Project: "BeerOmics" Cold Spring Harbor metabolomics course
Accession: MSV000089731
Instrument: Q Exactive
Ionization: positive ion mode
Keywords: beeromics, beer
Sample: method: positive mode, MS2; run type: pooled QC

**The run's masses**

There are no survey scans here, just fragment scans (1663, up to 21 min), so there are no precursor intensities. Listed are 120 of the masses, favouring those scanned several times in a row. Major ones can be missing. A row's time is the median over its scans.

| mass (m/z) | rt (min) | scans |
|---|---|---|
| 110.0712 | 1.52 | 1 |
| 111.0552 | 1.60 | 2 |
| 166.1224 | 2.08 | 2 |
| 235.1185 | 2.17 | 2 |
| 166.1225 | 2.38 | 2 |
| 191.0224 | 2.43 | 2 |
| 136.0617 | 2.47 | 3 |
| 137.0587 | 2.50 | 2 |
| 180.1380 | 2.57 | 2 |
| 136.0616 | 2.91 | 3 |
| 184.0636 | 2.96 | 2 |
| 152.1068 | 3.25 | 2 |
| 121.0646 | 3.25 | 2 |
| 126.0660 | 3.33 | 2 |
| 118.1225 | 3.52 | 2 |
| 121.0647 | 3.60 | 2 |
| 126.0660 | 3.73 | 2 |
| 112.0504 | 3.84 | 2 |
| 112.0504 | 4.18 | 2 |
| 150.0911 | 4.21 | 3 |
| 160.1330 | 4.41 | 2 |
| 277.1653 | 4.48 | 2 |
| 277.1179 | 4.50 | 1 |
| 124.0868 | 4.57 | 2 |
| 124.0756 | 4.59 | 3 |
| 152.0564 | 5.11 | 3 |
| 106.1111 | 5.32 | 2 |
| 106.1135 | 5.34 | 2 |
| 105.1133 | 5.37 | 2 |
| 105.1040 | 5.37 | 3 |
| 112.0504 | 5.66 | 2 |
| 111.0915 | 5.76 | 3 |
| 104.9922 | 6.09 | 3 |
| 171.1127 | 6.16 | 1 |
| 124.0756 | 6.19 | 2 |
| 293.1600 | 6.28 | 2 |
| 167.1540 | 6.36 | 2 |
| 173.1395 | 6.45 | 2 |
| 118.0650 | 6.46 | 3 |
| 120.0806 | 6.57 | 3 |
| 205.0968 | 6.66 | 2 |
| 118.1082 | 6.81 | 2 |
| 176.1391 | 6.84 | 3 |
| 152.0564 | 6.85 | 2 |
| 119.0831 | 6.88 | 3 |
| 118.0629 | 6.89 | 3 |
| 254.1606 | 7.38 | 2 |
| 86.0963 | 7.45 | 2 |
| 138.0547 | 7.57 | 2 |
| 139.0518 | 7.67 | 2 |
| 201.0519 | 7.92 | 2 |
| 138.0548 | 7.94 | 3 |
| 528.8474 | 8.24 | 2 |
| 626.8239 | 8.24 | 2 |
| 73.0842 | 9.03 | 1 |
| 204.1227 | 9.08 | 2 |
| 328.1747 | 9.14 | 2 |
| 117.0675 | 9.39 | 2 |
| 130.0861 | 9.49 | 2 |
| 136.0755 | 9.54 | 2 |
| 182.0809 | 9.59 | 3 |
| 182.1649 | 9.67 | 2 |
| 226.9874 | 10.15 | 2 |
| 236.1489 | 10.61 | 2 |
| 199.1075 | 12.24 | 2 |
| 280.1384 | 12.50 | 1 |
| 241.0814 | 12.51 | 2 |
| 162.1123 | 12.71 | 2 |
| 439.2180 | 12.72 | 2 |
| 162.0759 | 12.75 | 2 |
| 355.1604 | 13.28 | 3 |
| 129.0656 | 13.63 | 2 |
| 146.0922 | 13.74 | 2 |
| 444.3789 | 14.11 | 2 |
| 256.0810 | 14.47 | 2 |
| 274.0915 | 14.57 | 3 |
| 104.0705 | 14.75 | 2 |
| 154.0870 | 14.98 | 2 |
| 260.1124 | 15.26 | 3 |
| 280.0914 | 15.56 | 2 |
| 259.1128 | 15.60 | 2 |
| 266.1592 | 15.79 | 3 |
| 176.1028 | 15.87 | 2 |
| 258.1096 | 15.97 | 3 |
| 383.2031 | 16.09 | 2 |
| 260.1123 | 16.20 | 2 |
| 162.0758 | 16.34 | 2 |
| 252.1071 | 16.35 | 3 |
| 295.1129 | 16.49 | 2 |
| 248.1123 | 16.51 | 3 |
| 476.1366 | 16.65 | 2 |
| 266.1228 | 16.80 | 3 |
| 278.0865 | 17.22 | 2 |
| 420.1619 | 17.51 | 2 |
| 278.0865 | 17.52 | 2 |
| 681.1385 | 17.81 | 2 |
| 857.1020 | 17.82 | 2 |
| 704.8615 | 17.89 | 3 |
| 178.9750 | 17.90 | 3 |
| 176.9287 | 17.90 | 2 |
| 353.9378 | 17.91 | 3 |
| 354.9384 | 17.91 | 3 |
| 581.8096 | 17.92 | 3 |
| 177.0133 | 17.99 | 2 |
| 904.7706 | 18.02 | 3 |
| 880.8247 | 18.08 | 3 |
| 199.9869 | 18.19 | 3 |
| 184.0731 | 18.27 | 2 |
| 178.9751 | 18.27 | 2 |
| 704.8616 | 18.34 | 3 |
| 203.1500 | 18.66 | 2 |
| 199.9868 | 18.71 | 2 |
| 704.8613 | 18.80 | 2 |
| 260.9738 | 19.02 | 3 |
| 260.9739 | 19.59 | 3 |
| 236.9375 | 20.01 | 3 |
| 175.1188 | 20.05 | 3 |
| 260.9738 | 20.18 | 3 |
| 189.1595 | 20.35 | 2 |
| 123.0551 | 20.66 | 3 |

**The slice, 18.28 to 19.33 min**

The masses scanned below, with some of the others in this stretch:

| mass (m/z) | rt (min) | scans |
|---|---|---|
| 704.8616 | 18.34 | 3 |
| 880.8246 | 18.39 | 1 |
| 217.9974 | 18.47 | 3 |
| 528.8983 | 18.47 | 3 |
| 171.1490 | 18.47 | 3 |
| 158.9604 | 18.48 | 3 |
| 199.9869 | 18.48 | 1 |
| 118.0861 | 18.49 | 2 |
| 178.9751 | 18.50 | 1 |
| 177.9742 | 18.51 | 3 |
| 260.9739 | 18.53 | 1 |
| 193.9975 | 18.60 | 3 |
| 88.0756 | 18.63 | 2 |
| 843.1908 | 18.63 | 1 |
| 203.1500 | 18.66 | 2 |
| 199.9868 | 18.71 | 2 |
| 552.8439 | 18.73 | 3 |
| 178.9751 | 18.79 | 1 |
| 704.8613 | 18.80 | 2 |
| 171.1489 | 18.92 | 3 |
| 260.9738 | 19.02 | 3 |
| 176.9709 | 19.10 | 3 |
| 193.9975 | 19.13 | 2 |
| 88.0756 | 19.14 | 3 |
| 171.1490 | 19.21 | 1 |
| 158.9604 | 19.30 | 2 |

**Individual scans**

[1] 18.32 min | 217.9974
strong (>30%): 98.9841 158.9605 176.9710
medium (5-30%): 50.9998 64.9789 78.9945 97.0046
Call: Tentative composition C3H10NO6P2+. Estimated probability 0.68.
Peak assignments: 97.0046 CH6O3P+ (C2H4NO3P lost); 158.9605 CH5O5P2+ (C2H5NO lost); 176.9710 CH7O6P2+ (C2H3N lost)

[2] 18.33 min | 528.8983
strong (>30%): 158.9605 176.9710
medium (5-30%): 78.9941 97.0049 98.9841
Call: Likely inorganic or metal-containing ion. Estimated probability 0.80.

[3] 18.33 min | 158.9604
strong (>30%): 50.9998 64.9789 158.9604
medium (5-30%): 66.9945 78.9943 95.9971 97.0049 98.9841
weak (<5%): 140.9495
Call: Tentative composition CH5O5P2+. May be an in-source fragment. Estimated probability 0.64.
Peak assignments: 140.9495 CH3O4P2+ (H2O lost); 158.9604 CH5O5P2+ precursor

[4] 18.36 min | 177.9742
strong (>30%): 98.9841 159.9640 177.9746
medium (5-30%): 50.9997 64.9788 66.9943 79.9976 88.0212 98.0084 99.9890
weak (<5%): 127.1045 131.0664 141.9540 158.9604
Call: The ion is CH7O6P2+. What was isolated is the M+1 isotope of that ion.

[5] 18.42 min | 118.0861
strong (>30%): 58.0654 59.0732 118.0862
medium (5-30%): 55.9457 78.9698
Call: The ion is C5H12NO2+. Estimated probability 1.00.
Peak assignments: 58.0654 C3H8N+ (C2H4O2 lost); 118.0862 C5H12NO2+ precursor

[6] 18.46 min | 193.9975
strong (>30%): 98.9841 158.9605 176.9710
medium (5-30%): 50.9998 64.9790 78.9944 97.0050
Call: Likely Medronic acid, O=P(O)(O)CP(=O)(O)O (CH6O6P2, [M+NH4]+). Estimated probability 0.79.
Peak assignments: 97.0050 CH6O3P+ (H4NO3P lost); 158.9605 CH5O5P2+ (H2O + NH3 lost); 176.9710 CH7O6P2+ (NH3 lost)
Ranked candidates for CH6O6P2 [M+NH4]+: 0.79 Medronic acid, O=P(O)(O)CP(=O)(O)O; 0.21 not listed

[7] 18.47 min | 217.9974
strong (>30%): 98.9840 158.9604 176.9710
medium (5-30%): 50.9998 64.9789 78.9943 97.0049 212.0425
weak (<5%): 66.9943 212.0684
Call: Tentative composition C3H10NO6P2+. Estimated probability 0.68.
Peak assignments: 97.0049 CH6O3P+ (C2H4NO3P lost); 158.9604 CH5O5P2+ (C2H5NO lost); 176.9710 CH7O6P2+ (C2H3N lost)

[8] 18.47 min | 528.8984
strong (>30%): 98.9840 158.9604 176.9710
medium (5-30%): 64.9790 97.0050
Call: Likely inorganic or metal-containing ion. Estimated probability 0.80.

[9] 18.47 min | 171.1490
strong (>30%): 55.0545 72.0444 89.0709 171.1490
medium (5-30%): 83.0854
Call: Ion C9H19N2O+, likely [M+H]+ of C9H18N2O; structure open. Estimated probability 0.98.
Peak assignments: 55.0545 C4H7+ (C5H12N2O lost); 72.0444 C3H6NO+ (C6H13N lost); 83.0854 C6H11+ (C3H8N2O lost); 89.0709 C3H9N2O+ (C6H10 lost); 171.1490 C9H19N2O+ precursor
Ranked candidates for C9H18N2O [M+H]+: 0.26 3-Cyclohexyl-1,1-dimethylurea, CN(C)C(=O)NC1CCCCC1; 0.74 not listed

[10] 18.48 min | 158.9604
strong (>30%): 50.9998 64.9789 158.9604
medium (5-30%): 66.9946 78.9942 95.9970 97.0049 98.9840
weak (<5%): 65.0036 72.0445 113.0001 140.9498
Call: Tentative composition CH5O5P2+. May be an in-source fragment. Estimated probability 0.64.
Peak assignments: 140.9498 CH3O4P2+ (H2O lost); 158.9604 CH5O5P2+ precursor

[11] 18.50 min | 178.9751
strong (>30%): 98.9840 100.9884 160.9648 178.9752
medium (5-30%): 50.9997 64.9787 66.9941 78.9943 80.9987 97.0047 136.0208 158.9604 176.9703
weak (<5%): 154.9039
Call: Precursor loses H2O to 160.9648, H3PO4 to 80.9987. No confident formula. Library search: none.

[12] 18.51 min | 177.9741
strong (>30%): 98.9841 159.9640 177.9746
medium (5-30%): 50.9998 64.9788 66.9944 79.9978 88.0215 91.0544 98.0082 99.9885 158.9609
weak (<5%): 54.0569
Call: The ion is CH7O6P2+. What was isolated is the M+1 isotope of that ion.

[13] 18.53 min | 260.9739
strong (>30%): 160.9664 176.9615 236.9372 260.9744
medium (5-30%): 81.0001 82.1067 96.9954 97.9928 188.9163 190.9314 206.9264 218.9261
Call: Likely inorganic or metal-containing ion. Estimated probability 0.80.

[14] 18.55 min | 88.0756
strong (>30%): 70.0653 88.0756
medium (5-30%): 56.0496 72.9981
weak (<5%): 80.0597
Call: Tentative composition C4H10NO+. This spectrum alone may not be enough to confirm it. Estimated probability 0.77.
Peak assignments: 56.0496 C3H6N+ (CH4O lost); 70.0653 C4H8N+ (H2O lost); 88.0756 C4H10NO+ precursor
Ranked candidates: 0.20 Diethanolamine, OCCNCCO as [M+H-H2O]+; 0.03 1,2-dimethylaziridin-2-ol, CN1CC1(C)O as [M+H]+; 0.03 2-(1-Aziridinyl)ethanol, OCCN1CC1 as [M+H]+; 0.74 not listed

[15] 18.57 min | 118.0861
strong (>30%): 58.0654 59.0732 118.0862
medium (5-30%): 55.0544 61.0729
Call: The ion is C5H12NO2+. Estimated probability 1.00.
Peak assignments: 55.0544 C4H7+ (CH5NO2 lost); 58.0654 C3H8N+ (C2H4O2 lost); 118.0862 C5H12NO2+ precursor

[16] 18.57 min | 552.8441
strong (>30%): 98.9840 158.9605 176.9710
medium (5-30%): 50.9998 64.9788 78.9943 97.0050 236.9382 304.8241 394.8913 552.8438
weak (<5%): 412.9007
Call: Likely inorganic or metal-containing ion. Estimated probability 0.80.

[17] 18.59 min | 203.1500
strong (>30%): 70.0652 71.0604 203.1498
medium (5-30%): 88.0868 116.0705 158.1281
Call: Symmetric dimethylarginine, CN=C(NC)NCCCC(N)C(=O)O; C8H18N4O2, [M+H]+. No standard was run. Estimated probability 0.93.
Peak assignments: 70.0652 C4H8N+ (C4H11N3O2 lost); 71.0604 C3H7N2+ (C5H12N2O2 lost); 88.0868 C3H10N3+ (C5H9NO2 lost); 116.0705 C5H10NO2+ (C3H9N3 lost); 158.1281 C7H16N3O+ (CH3NO lost); 203.1498 C8H19N4O2+ precursor
Ranked candidates for C8H18N4O2 [M+H]+: 0.93 Symmetric dimethylarginine, CN=C(NC)NCCCC(N)C(=O)O; 0.07 not listed

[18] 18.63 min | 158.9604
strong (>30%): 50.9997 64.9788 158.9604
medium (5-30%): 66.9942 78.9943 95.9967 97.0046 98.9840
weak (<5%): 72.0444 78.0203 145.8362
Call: Tentative composition CH5O5P2+. May be an in-source fragment. Estimated probability 0.64.

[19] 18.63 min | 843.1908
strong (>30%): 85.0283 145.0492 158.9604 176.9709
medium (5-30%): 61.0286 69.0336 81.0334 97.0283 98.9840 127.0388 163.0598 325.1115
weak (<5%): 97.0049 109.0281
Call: Small ions: 163.0598 C6H11O5+, 145.0492 C6H9O4+, 127.0388 C6H7O3+, 97.0283 C5H5O2+, 85.0283 C4H5O2+, 81.0334 C5H5O+, 69.0336 C4H5O+, 61.0286 C2H5O2+. No confident formula. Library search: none.

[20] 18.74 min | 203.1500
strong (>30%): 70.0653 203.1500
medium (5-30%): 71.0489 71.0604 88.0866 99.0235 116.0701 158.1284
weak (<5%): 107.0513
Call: Symmetric dimethylarginine, CN=C(NC)NCCCC(N)C(=O)O; C8H18N4O2, [M+H]+. No standard was run. Estimated probability 0.91.
Peak assignments: 70.0653 C4H8N+ (C4H11N3O2 lost); 71.0489 C4H7O+ (C4H12N4O lost); 71.0604 C3H7N2+ (C5H12N2O2 lost); 88.0866 C3H10N3+ (C5H9NO2 lost); 116.0701 C5H10NO2+ (C3H9N3 lost); 158.1284 C7H16N3O+ (CH3NO lost); 203.1500 C8H19N4O2+ precursor
Ranked candidates for C8H18N4O2 [M+H]+: 0.91 Symmetric dimethylarginine, CN=C(NC)NCCCC(N)C(=O)O; 0.09 not listed

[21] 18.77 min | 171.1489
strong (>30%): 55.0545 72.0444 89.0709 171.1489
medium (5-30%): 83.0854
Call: Ion C9H19N2O+, likely [M+H]+ of C9H18N2O; structure open. Estimated probability 0.98.
Peak assignments: 55.0545 C4H7+ (C5H12N2O lost); 72.0444 C3H6NO+ (C6H13N lost); 83.0854 C6H11+ (C3H8N2O lost); 89.0709 C3H9N2O+ (C6H10 lost); 171.1489 C9H19N2O+ precursor
Ranked candidates for C9H18N2O [M+H]+: 0.26 3-Cyclohexyl-1,1-dimethylurea, CN(C)C(=O)NC1CCCCC1; 0.74 not listed

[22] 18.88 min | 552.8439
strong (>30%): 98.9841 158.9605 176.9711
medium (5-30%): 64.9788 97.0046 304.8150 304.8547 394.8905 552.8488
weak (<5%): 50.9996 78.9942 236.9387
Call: Likely inorganic or metal-containing ion. Estimated probability 0.80.

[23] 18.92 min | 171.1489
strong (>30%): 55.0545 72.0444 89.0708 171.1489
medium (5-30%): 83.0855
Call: Ion C9H19N2O+, likely [M+H]+ of C9H18N2O; structure open. Estimated probability 0.98.
Peak assignments: 55.0545 C4H7+ (C5H12N2O lost); 72.0444 C3H6NO+ (C6H13N lost); 83.0855 C6H11+ (C3H8N2O lost); 89.0708 C3H9N2O+ (C6H10 lost); 171.1489 C9H19N2O+ precursor
Ranked candidates for C9H18N2O [M+H]+: 0.26 3-Cyclohexyl-1,1-dimethylurea, CN(C)C(=O)NC1CCCCC1; 0.74 not listed

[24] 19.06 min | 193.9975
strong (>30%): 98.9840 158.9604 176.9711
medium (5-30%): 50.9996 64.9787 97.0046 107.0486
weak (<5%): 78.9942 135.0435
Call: Likely Medronic acid, O=P(O)(O)CP(=O)(O)O (CH6O6P2, [M+NH4]+). Estimated probability 0.79.
Peak assignments: 97.0046 CH6O3P+ (H4NO3P lost); 158.9604 CH5O5P2+ (H2O + NH3 lost); 176.9711 CH7O6P2+ (NH3 lost)
Ranked candidates for CH6O6P2 [M+NH4]+: 0.79 Medronic acid, O=P(O)(O)CP(=O)(O)O; 0.21 not listed

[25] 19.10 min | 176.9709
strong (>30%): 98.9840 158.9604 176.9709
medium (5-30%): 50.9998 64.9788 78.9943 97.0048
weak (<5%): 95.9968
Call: Likely Medronic acid, O=P(O)(O)CP(=O)(O)O (CH6O6P2, [M+H]+). Estimated probability 0.80. Class: Organic phosphonic acids and derivatives.
Peak assignments: 97.0048 CH6O3P+ (HPO3 lost); 158.9604 CH5O5P2+ (H2O lost); 176.9709 CH7O6P2+ precursor
Ranked candidates for CH6O6P2 [M+H]+: 0.80 Medronic acid, O=P(O)(O)CP(=O)(O)O; 0.20 not listed

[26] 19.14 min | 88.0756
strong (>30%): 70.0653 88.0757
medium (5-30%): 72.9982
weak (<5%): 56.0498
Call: Tentative composition C4H10NO+. This spectrum alone may not be enough to confirm it. Estimated probability 0.77.
Peak assignments: 56.0498 C3H6N+ (CH4O lost); 70.0653 C4H8N+ (H2O lost); 88.0757 C4H10NO+ precursor
Ranked candidates: 0.20 Diethanolamine, OCCNCCO as [M+H-H2O]+; 0.03 1,2-dimethylaziridin-2-ol, CN1CC1(C)O as [M+H]+; 0.03 2-(1-Aziridinyl)ethanol, OCCN1CC1 as [M+H]+; 0.74 not listed

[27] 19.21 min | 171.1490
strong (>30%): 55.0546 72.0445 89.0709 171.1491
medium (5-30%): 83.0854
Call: Ion C9H19N2O+, likely [M+H]+ of C9H18N2O; structure open. Estimated probability 0.98.
Peak assignments: 55.0546 C4H7+ (C5H12N2O lost); 72.0445 C3H6NO+ (C6H13N lost); 83.0854 C6H11+ (C3H8N2O lost); 89.0709 C3H9N2O+ (C6H10 lost); 171.1491 C9H19N2O+ precursor
Ranked candidates for C9H18N2O [M+H]+: 0.26 3-Cyclohexyl-1,1-dimethylurea, CN(C)C(=O)NC1CCCCC1; 0.74 not listed

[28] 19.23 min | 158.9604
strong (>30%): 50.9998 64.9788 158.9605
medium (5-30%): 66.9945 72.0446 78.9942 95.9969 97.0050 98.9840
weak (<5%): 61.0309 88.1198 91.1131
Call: Tentative composition CH5O5P2+. May be an in-source fragment. Estimated probability 0.64.

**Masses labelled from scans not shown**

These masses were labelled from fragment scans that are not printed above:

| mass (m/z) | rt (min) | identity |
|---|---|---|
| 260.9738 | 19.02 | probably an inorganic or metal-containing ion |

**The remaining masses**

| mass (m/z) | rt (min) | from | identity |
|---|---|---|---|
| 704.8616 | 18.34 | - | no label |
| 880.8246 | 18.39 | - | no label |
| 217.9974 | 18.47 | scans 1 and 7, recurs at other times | tentatively C3H10NO6P2+ (perhaps background, or a peak's tail) |
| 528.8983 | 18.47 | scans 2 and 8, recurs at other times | probably an inorganic or metal-containing ion (perhaps background, or a peak's tail) |
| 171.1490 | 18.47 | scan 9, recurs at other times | probably C9H18N2O [M+H]+ (perhaps background, or a peak's tail) |
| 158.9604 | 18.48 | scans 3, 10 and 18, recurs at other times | tentatively CH5O5P2+ (perhaps background, or a peak's tail) |
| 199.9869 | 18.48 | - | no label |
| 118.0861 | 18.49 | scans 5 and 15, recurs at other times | C5H12NO2+ (perhaps background, or a peak's tail) |
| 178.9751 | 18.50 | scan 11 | no label |
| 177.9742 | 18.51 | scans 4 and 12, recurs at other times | perhaps an isotope peak of CH7O6P2+ (perhaps background, or a peak's tail) |
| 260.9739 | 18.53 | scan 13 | probably an inorganic or metal-containing ion |
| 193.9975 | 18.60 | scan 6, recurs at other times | likely Medronic acid, CH6O6P2 [M+NH4]+ (perhaps background, or a peak's tail) |
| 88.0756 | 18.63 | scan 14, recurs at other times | tentatively C4H10NO+ (perhaps background, or a peak's tail) |
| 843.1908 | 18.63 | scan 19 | no label |
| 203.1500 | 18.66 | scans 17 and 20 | Symmetric dimethylarginine, C8H18N4O2 [M+H]+ |
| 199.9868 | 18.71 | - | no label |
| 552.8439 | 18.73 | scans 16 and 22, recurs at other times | probably an inorganic or metal-containing ion (perhaps background, or a peak's tail) |
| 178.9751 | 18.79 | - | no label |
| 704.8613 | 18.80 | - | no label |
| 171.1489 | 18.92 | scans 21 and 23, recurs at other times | probably C9H18N2O [M+H]+ (perhaps background, or a peak's tail) |
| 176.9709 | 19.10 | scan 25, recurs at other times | likely Medronic acid, CH6O6P2 [M+H]+ (perhaps background, or a peak's tail) |
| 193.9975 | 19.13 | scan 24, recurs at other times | likely Medronic acid, CH6O6P2 [M+NH4]+ (perhaps background, or a peak's tail) |
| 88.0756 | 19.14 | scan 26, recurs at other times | tentatively C4H10NO+ (perhaps background, or a peak's tail) |
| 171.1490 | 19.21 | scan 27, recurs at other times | probably C9H18N2O [M+H]+ (perhaps background, or a peak's tail) |
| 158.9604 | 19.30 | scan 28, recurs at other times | tentatively CH5O5P2+ (perhaps background, or a peak's tail) |